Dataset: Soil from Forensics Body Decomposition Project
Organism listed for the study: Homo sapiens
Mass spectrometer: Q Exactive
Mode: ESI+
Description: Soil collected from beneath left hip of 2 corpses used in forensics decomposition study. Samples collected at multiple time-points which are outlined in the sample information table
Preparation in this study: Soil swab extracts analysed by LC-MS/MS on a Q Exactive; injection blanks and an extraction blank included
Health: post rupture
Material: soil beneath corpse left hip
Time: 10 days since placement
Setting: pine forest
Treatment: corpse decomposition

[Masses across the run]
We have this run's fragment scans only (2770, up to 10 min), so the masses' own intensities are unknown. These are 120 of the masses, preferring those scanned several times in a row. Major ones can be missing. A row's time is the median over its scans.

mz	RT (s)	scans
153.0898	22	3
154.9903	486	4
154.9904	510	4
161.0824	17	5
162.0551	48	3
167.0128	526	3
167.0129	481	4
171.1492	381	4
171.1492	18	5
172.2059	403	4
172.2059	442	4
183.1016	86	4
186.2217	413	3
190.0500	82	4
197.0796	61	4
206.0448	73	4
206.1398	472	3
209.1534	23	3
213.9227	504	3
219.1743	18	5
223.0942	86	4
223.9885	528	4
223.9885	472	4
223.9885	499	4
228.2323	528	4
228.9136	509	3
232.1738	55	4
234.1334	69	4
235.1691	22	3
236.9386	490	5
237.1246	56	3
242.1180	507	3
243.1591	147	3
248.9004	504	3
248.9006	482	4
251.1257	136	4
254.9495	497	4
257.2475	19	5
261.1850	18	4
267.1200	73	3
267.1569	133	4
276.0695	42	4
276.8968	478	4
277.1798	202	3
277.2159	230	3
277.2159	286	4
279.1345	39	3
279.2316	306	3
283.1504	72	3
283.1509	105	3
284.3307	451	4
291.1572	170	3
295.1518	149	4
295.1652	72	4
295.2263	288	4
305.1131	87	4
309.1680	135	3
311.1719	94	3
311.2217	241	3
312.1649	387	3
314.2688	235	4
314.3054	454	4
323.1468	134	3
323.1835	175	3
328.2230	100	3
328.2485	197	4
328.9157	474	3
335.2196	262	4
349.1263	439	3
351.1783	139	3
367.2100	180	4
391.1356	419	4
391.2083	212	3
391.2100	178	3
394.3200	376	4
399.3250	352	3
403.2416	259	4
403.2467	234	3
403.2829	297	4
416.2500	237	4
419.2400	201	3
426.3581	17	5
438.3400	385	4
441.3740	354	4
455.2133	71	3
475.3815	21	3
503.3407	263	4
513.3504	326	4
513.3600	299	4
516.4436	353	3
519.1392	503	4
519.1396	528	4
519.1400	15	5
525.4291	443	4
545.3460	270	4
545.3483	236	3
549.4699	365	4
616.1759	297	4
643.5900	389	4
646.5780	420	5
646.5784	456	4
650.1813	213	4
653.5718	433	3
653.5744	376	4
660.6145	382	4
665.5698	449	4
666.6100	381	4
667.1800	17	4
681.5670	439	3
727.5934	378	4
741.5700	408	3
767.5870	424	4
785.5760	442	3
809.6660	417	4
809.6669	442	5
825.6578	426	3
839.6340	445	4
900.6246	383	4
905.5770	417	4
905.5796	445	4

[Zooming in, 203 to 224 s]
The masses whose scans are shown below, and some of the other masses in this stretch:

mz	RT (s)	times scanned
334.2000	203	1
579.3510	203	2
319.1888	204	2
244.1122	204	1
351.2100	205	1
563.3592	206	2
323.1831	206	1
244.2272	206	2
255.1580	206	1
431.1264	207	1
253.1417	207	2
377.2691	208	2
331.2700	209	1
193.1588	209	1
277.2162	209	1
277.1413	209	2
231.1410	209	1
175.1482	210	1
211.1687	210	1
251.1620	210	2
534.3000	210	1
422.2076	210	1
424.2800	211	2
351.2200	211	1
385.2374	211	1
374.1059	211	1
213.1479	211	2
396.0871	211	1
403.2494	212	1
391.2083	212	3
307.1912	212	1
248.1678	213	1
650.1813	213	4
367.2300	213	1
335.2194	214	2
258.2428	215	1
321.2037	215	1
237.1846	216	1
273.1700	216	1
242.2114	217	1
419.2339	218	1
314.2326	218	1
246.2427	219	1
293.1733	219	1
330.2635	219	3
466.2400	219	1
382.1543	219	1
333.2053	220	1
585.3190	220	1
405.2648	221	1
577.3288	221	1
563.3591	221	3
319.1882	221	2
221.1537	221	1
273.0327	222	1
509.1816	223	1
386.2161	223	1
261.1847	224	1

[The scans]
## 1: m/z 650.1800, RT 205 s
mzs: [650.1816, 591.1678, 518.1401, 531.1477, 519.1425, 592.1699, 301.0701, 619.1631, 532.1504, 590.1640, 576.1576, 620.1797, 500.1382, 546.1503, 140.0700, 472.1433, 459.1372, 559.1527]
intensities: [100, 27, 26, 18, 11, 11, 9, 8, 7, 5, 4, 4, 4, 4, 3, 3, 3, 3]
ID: Mass differences fit C2H4O2 to 590.1640, C5H8O4 to 518.1401.

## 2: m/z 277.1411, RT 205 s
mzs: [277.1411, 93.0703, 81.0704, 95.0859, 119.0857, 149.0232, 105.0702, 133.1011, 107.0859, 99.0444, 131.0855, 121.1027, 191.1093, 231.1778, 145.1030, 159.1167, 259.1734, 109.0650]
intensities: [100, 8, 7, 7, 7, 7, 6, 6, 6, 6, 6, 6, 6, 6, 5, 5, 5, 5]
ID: C14H22NaO4+; most likely C14H22O4 as [M+Na]+. No structure assigned. Confidence 0.77.
Annotated peaks:
  81.0704 = C6H9+ loss of C8H13NaO4
  93.0703 = C7H9+ loss of C7H13NaO4
  95.0859 = C7H11+ loss of C7H11NaO4
  99.0444 = C5H7O2+ loss of C9H15NaO2
  105.0702 = C8H9+ loss of C6H13NaO4
  107.0859 = C8H11+ loss of C6H11NaO4
  109.0650 = C7H9O+ loss of C7H13NaO3
  119.0857 = C9H11+ loss of C5H11NaO4
  131.0855 = C10H11+
  277.1411 = precursor

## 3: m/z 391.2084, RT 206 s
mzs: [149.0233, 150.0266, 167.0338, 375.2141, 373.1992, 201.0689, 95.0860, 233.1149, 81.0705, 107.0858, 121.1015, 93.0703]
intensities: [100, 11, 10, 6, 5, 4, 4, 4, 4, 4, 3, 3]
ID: C20H32NaO6+; most likely C20H32O6 as [M+Na]+. No structure assigned. This scan alone may not settle the call. Confidence 0.84.
Annotated peaks:
  149.0233 = C8H5O3+
  167.0338 = C8H7O4+
  373.1992 = C20H30NaO5+ loss of H2O

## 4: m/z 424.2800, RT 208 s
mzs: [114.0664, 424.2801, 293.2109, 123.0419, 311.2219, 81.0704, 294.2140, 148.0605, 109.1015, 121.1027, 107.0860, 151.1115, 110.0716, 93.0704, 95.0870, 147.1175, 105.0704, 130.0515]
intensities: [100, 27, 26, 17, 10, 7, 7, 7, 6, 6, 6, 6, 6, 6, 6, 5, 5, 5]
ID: Tentative composition C22H38N3O5+. Confidence 0.55.
Annotated peaks:
  81.0704 = C6H9+
  93.0704 = C7H9+
  105.0704 = C8H9+
  107.0860 = C8H11+
  109.1015 = C8H13+
  110.0716 = C5H8N3+
  114.0664 = C4H8N3O+
  123.0419 = C5H5N3O+•
  148.0605 = C5H10NO4+
  151.1115 = C10H15O+
  293.2109 = C18H29O3+ loss of C4H9N3O2
  311.2219 = C18H31O4+ loss of C4H7N3O
  424.2801 = precursor

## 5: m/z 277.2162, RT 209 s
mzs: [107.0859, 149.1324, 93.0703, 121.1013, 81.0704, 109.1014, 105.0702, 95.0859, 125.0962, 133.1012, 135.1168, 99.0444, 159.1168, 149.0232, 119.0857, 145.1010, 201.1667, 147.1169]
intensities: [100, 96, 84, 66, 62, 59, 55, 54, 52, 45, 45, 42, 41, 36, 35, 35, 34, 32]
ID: Tentative composition C18H29O2+. Confidence 0.80.
Annotated peaks:
  81.0704 = C6H9+ loss of C12H20O2
  93.0703 = C7H9+ loss of C11H20O2
  95.0859 = C7H11+ loss of C11H18O2
  99.0444 = C5H7O2+ loss of C13H22
  105.0702 = C8H9+ loss of C10H20O2
  107.0859 = C8H11+ loss of C10H18O2
  109.1014 = C8H13+ loss of C10H16O2
  119.0857 = C9H11+ loss of C9H18O2
  125.0962 = C8H13O+ loss of C10H16O
  149.1324 = C11H17+ loss of C7H12O2

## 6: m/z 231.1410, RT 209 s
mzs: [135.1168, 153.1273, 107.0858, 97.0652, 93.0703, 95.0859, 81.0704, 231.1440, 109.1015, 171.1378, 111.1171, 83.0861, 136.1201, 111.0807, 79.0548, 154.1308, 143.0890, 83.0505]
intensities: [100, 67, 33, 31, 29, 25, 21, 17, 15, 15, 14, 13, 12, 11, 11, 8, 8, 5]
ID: Ion formula C12H23O2S+; adduct and structure open. Confidence 0.99.
Annotated peaks:
  79.0548 = C6H7+
  81.0704 = C6H9+ loss of C6H14O2S
  83.0861 = C6H11+ loss of C6H12O2S
  93.0703 = C7H9+
  95.0859 = C7H11+ loss of C5H12O2S
  97.0652 = C6H9O+ loss of C6H14OS
  107.0858 = C8H11+
  109.1015 = C8H13+ loss of C4H10O2S
  111.0807 = C7H11O+ loss of C5H12OS
  111.1171 = C8H15+ loss of C4H8O2S
  143.0890 = C8H15S+ loss of C4H8O2
  153.1273 = C10H17O+ loss of C2H6OS
  171.1378 = C10H19O2+ loss of C2H4S
  231.1440 = precursor

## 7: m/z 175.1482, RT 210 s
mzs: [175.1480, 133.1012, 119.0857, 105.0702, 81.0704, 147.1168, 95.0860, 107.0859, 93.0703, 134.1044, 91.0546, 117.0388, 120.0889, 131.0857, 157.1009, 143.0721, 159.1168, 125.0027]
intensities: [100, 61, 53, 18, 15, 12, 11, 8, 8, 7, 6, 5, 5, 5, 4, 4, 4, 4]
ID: Ion formula C13H19+; adduct and structure open. Confidence 1.00.
Annotated peaks:
  81.0704 = C6H9+ loss of C7H10
  91.0546 = C7H7+ loss of C6H12
  93.0703 = C7H9+ loss of C6H10
  95.0860 = C7H11+ loss of C6H8
  105.0702 = C8H9+ loss of C5H10
  107.0859 = C8H11+ loss of C5H8
  119.0857 = C9H11+ loss of C4H8
  131.0857 = C10H11+ loss of C3H8
  175.1480 = precursor

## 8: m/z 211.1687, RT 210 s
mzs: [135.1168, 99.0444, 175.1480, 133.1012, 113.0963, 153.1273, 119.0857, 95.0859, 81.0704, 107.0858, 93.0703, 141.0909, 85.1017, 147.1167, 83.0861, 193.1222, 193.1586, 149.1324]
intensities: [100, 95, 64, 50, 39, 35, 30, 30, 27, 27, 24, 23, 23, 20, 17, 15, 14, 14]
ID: C13H23O2+; most likely C13H22O2 as [M+H]+. No structure assigned. Confidence 0.96.
Annotated peaks:
  81.0704 = C6H9+ loss of C7H14O2
  83.0861 = C6H11+ loss of C7H12O2
  85.1017 = C6H13+ loss of C7H10O2
  93.0703 = C7H9+ loss of C6H14O2
  95.0859 = C7H11+ loss of C6H12O2
  99.0444 = C5H7O2+ loss of C8H16
  107.0858 = C8H11+ loss of C5H12O2
  113.0963 = C7H13O+ loss of C6H10O
  141.0909 = C8H13O2+ loss of C5H10
  149.1324 = C11H17+ loss of C2H6O2
  153.1273 = C10H17O+ loss of C3H6O
  175.1480 = C13H19+ loss of 2 H2O
  193.1586 = C13H21O+ loss of H2O

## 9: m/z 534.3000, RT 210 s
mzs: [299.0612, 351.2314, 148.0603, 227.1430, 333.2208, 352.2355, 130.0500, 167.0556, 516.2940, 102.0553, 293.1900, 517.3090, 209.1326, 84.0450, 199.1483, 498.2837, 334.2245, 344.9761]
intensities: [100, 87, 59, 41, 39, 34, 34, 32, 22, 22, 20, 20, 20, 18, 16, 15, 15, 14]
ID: By mass alone: 130.0500 C5H8NO3+, 102.0553 C4H8NO2+, 84.0450 C4H6NO+.

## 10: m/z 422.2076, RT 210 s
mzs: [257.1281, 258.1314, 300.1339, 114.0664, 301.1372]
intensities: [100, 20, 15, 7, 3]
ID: C24H28N3O4+; most likely C24H27N3O4 as [M+H]+. No structure assigned. Confidence 0.79.
Structure candidates for C24H27N3O4 [M+H]+, most likely first:
  CCOC(=O)C(C#N)=Cc1ccc(N(CC)CCOC(=O)Nc2ccccc2)cc1C (13%)
  something else (87%)
Annotated peaks:
  114.0664 = C4H8N3O+
  257.1281 = C15H17N2O2+ loss of C9H11NO2
  300.1339 = C16H18N3O3+ loss of C8H10O

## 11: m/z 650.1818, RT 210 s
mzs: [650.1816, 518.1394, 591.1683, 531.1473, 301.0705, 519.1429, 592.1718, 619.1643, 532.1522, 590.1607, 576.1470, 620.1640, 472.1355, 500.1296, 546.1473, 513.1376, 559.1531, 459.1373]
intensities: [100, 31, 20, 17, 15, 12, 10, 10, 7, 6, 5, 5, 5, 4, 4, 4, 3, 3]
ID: Mass differences fit C2H4O2 to 590.1607, C5H8O4 to 518.1394.

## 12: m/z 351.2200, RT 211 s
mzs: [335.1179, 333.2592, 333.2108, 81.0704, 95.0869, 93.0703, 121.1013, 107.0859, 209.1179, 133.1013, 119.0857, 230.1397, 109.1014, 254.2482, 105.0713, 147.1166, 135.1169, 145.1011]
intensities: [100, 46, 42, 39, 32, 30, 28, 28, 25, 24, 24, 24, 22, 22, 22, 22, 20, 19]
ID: Mass differences fit H2O to 333.2108. By mass alone: 119.0857 C9H11+, 109.1014 C8H13+, 107.0859 C8H11+, 93.0703 C7H9+, 81.0704 C6H9+.

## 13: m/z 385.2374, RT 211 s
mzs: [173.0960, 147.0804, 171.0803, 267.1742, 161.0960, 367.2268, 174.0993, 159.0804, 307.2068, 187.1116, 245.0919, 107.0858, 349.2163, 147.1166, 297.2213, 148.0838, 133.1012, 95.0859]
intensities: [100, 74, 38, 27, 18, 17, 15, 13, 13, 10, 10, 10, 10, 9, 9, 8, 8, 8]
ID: Ion formula C24H33O4+; adduct and structure open. Confidence 1.00.
Annotated peaks:
  95.0859 = C7H11+
  107.0858 = C8H11+
  147.0804 = C10H11O+
  159.0804 = C11H11O+
  161.0960 = C11H13O+
  171.0803 = C12H11O+
  173.0960 = C12H13O+
  187.1116 = C13H15O+ loss of C11H18O3
  267.1742 = C19H23O+ loss of C5H10O3
  297.2213 = C21H29O+ loss of C3H4O3
  307.2068 = C22H27O+ loss of C2H6O3
  349.2163 = C24H29O2+ loss of 2 H2O
  367.2268 = C24H31O3+ loss of H2O

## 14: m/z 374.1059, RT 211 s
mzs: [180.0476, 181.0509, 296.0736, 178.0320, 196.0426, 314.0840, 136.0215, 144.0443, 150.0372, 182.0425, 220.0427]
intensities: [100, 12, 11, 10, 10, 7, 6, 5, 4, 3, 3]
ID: C19H20NO5S+; most likely C19H19NO5S as [M+H]+. No structure assigned. Confidence 0.91. Likely class: Benzothiazepines.
Structure candidates for C19H19NO5S [M+H]+, most likely first:
  CC(=O)OC1C(=O)N(CCO)c2ccccc2SC1c1ccc(O)cc1 (in silico) (11%)
  something else (89%)
Annotated peaks:
  136.0215 = C7H6NS+
  144.0443 = C9H6NO+
  178.0320 = C9H8NOS+ loss of C10H12O4
  180.0476 = C9H10NOS+ loss of C10H10O4
  196.0426 = C9H10NO2S+ loss of C10H10O3
  296.0736 = C17H14NO2S+ loss of C2H6O3
  314.0840 = C17H16NO3S+ loss of C2H4O2

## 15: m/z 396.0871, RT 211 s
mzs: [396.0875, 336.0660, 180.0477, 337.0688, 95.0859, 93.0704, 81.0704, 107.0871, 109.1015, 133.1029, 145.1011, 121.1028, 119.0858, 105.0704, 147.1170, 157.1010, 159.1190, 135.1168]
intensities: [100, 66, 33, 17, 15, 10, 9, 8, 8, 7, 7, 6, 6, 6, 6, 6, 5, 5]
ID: Appears at about the same time as scan 14, and together they fit one molecule, C19H19NO5S, as [M+H]+ there and [M+Na]+ here. So this ion is probably C19H19NNaO5S+.
Annotated peaks:
  81.0704 = C6H9+
  93.0704 = C7H9+
  95.0859 = C7H11+
  105.0704 = C8H9+
  109.1015 = C8H13+
  119.0858 = C9H11+
  157.1010 = C12H13+
  180.0477 = C9H10NOS+
  336.0660 = C17H15NNaO3S+ loss of C2H4O2
  396.0875 = precursor

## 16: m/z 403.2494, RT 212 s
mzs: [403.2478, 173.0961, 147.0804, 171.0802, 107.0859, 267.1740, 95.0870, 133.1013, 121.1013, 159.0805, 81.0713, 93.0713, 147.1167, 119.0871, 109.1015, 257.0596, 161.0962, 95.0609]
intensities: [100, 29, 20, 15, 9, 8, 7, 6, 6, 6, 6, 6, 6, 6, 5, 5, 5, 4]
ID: C24H35O5+; most likely C24H34O5 as [M+H]+. No structure assigned. Confidence 0.72.
Structure candidates for C24H34O5 [M+H]+, most likely first:
  CC(O)CC(=O)OC1C(C)CC2C3CCC4=CC(=O)C=CC4(C)C3C(O)CC21C (14%)
  CC(C)OC(=O)C1(O)C(C)CC2C3CCC4=CC(=O)C=CC4(C)C3C(O)CC21C (14%)
  CC1CC2C3CCC4=CC(=O)C=CC4(C)C3C(O)CC2(C)C1OC(=O)CCCO (12%)
  CC(C)OCC(=O)C1(O)CCC2C3CCC4=CC(=O)C=CC4(C)C3C(O)CC21C (7%)
  CCOCC(=O)C1(O)C(C)CC2C3CCC4=CC(=O)C=CC4(C)C3C(O)CC21C (3%)
  something else (50%)
Annotated peaks:
  107.0859 = C8H11+
  109.1015 = C8H13+
  147.0804 = C10H11O+
  159.0805 = C11H11O+
  161.0962 = C11H13O+
  171.0802 = C12H11O+
  173.0961 = C12H13O+
  267.1740 = C19H23O+ loss of C5H12O4
  403.2478 = precursor

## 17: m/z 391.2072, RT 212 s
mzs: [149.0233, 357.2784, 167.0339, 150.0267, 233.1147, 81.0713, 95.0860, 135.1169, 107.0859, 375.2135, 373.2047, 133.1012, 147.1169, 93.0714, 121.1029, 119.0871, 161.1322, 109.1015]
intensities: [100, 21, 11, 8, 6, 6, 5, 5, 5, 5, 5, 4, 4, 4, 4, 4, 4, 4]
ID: Tentative composition C20H32NaO6+. This scan alone may not settle the call. Confidence 0.75.
Annotated peaks:
  95.0860 = C7H11+
  107.0859 = C8H11+
  149.0233 = C8H5O3+
  167.0339 = C8H7O4+
  233.1147 = C12H18NaO3+ loss of C8H14O3

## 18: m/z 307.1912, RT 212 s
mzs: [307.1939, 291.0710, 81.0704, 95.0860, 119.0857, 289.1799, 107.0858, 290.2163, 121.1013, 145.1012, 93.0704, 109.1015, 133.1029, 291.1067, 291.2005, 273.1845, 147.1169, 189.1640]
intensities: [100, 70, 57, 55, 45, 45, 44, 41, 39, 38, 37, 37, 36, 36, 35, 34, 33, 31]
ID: By mass alone: 119.0857 C9H11+, 109.1015 C8H13+, 107.0858 C8H11+, 95.0860 C7H11+, 93.0704 C7H9+, 81.0704 C6H9+.

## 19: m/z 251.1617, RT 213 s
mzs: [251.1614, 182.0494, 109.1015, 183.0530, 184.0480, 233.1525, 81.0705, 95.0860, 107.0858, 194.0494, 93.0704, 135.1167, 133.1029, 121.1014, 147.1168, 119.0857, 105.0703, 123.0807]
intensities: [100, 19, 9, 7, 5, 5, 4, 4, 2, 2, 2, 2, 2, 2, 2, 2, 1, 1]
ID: Mass differences fit H2O to 233.1525. By mass alone: 109.1015 C8H13+, 95.0860 C7H11+, 81.0705 C6H9+.

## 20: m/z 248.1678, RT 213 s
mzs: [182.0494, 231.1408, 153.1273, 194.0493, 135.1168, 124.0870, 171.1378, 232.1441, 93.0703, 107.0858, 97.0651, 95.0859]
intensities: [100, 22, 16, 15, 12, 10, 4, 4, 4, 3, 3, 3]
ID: Tentative composition C12H26NO2S+. This ion alone may not settle the call. Some main peaks are unassigned, so the spectrum may be mixed.

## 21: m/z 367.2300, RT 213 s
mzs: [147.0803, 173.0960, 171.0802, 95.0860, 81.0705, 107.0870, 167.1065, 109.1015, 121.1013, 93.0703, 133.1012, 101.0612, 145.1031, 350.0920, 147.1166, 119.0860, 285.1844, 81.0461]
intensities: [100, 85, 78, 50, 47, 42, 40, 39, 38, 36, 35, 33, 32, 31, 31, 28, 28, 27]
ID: Comes out with scan 16, and together they fit one molecule, C24H34O5, as [M+H]+ there and [M+H-2H2O]+ here. Without that clue: By mass alone: 119.0860 C9H11+, 109.1015 C8H13+, 95.0860 C7H11+, 93.0703 C7H9+, 81.0705 C6H9+.

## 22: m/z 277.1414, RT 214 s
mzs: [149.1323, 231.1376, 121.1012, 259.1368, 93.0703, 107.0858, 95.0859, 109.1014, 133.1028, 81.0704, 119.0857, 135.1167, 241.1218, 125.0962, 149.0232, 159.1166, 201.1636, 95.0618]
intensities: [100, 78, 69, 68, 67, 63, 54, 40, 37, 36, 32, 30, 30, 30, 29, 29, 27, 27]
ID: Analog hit: 7alpha-Hydroxydehydrocostus lactone | C=C1CCC2(O)C(=C)C(=O)OC2C2C(=C)CCC12 | [M+H]+ | delta +30.0106 | +CH2O. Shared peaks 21, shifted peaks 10. That gives C16H20O4 ([M+H]+). The formula is firmer than the structure.
Annotated peaks:
  81.0704 = C6H9+ loss of C10H12O4
  93.0703 = C7H9+ loss of C9H12O4
  95.0859 = C7H11+ loss of C9H10O4
  107.0858 = C8H11+ loss of C8H10O4
  109.1014 = C8H13+ loss of C8H8O4
  119.0857 = C9H11+ loss of C7H10O4
  125.0962 = C8H13O+ loss of C8H8O3
  149.1323 = C11H17+ loss of C5H4O4
  231.1376 = C15H19O2+ loss of CH2O2
  241.1218 = C16H17O2+ loss of 2 H2O

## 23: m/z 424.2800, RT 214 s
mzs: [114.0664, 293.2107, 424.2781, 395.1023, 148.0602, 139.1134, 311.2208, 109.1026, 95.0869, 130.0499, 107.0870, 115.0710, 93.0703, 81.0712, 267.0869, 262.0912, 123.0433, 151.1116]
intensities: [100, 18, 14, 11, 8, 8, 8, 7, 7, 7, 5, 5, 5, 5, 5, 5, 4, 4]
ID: Tentative composition C22H38N3O5+. Confidence 0.55.
Annotated peaks:
  93.0703 = C7H9+
  114.0664 = C4H8N3O+
  130.0499 = C5H8NO3+
  148.0602 = C5H10NO4+
  151.1116 = C10H15O+
  293.2107 = C18H29O3+ loss of C4H9N3O2
  424.2781 = precursor

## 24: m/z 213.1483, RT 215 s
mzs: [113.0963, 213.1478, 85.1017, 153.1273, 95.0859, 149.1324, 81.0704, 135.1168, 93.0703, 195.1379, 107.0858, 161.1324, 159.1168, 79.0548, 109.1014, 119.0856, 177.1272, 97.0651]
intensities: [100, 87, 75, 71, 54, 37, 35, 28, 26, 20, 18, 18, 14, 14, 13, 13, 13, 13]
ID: Ion formula C12H21O3+; adduct and structure open. Confidence 0.99.
Annotated peaks:
  79.0548 = C6H7+ loss of C6H14O3
  81.0704 = C6H9+ loss of C6H12O3
  85.1017 = C6H13+ loss of C6H8O3
  93.0703 = C7H9+ loss of C5H12O3
  95.0859 = C7H11+ loss of C5H10O3
  97.0651 = C6H9O+ loss of C6H12O2
  107.0858 = C8H11+ loss of C4H10O3
  109.1014 = C8H13+ loss of C4H8O3
  113.0963 = C7H13O+ loss of C5H8O2
  119.0856 = C9H11+
  149.1324 = C11H17+ loss of CH2O2 + H2O
  153.1273 = C10H17O+ loss of C2H4O2
  177.1272 = C12H17O+ loss of 2 H2O
  195.1379 = C12H19O2+ loss of H2O
  213.1478 = precursor

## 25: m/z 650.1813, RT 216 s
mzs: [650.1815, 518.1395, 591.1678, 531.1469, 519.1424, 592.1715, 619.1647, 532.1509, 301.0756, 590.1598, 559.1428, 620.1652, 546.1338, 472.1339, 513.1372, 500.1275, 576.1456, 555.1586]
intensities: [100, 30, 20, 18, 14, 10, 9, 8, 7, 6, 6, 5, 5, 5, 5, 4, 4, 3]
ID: Mass differences fit C2H4O2 to 590.1598, C5H8O4 to 518.1395.

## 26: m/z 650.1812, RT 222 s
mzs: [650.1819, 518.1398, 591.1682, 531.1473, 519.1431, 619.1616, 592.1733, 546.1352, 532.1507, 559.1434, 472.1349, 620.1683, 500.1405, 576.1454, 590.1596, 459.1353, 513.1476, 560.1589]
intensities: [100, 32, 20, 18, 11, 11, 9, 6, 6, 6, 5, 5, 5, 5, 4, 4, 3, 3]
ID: Mass differences fit C2H4O2 to 590.1596, C5H8O4 to 518.1398.

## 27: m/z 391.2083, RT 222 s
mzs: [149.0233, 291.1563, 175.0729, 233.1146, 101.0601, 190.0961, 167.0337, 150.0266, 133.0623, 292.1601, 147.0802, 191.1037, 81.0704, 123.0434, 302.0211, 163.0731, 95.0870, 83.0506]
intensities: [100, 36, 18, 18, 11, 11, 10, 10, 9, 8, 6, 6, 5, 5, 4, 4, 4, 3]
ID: Tentative composition C20H32NaO6+. Confidence 0.80.
Annotated peaks:
  81.0704 = C6H9+
  101.0601 = C5H9O2+
  123.0434 = C7H7O2+
  133.0623 = C7H10NaO+
  147.0802 = C10H11O+
  149.0233 = C8H5O3+
  163.0731 = C8H12NaO2+
  167.0337 = C8H7O4+
  175.0729 = C9H12NaO2+
  191.1037 = C10H16NaO2+
  233.1146 = C12H18NaO3+ loss of C8H14O3
  291.1563 = C15H24NaO4+ loss of C5H8O2

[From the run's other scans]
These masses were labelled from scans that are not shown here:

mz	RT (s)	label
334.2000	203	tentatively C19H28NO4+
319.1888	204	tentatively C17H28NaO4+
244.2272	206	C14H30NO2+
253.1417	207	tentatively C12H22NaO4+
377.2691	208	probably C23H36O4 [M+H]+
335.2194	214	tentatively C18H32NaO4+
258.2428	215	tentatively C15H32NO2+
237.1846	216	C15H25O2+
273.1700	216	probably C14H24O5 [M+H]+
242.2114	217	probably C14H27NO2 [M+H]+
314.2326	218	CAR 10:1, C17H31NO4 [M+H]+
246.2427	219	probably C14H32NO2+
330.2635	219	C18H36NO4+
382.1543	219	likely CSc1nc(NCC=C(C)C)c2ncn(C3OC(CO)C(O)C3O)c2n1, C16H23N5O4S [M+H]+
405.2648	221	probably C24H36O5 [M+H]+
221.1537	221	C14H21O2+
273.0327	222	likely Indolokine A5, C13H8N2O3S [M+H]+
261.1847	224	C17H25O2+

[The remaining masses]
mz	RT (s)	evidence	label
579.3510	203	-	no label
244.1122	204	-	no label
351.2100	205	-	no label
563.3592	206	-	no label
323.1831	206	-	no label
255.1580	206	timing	probably [M+H]+ of the molecule that gives 277.1413 (C14H22O4)
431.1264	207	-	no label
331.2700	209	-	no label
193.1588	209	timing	probably [M+H-H2O]+ of the molecule that gives 211.1687 (C13H22O2)
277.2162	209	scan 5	tentatively C18H29O2+
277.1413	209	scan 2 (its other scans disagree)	probably C14H22O4 [M+Na]+
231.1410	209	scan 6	C12H23O2S+
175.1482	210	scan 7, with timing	probably [M+H-2H2O]+ of the molecule that gives 211.1687 (C13H22O2)
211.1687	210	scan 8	probably C13H22O2 [M+H]+
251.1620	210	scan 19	no label
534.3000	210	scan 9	no label
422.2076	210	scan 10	probably C24H27N3O4 [M+H]+
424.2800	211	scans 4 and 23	tentatively C22H38N3O5+
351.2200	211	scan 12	no label
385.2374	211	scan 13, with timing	probably [M+H-H2O]+ of the molecule that gives 403.2494 (C24H34O5)
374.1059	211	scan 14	probably C19H19NO5S [M+H]+
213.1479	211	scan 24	C12H21O3+
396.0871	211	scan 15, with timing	probably [M+Na]+ of the molecule that gives 374.1059 (C19H19NO5S)
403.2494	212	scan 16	probably C24H34O5 [M+H]+
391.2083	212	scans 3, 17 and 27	probably C20H32O6 [M+Na]+
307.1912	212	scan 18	no label
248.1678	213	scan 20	tentatively C12H26NO2S+ (the spectrum may be mixed)
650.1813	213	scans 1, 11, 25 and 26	no label
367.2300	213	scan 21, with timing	probably [M+H-2H2O]+ of the molecule that gives 403.2494 (C24H34O5)
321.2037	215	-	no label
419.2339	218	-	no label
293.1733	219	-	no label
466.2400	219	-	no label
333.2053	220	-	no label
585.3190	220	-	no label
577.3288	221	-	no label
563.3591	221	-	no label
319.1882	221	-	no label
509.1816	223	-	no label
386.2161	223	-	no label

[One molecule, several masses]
- At 209 s, 2 masses probably come from one molecule, C14H22O4: 277.1413 [M+Na]+ and 255.1580 [M+H]+.
- At 210 s, 3 masses probably come from one molecule, C13H22O2: 211.1687 [M+H]+, 193.1588 [M+H-H2O]+ and 175.1482 [M+H-2H2O]+.
- At 211 s, 2 masses probably come from one molecule, C19H19NO5S: 374.1059 [M+H]+ and 396.0871 [M+Na]+.
- At 212 s, 3 masses probably come from one molecule, C24H34O5: 403.2494 [M+H]+, 385.2374 [M+H-H2O]+ and 367.2300 [M+H-2H2O]+.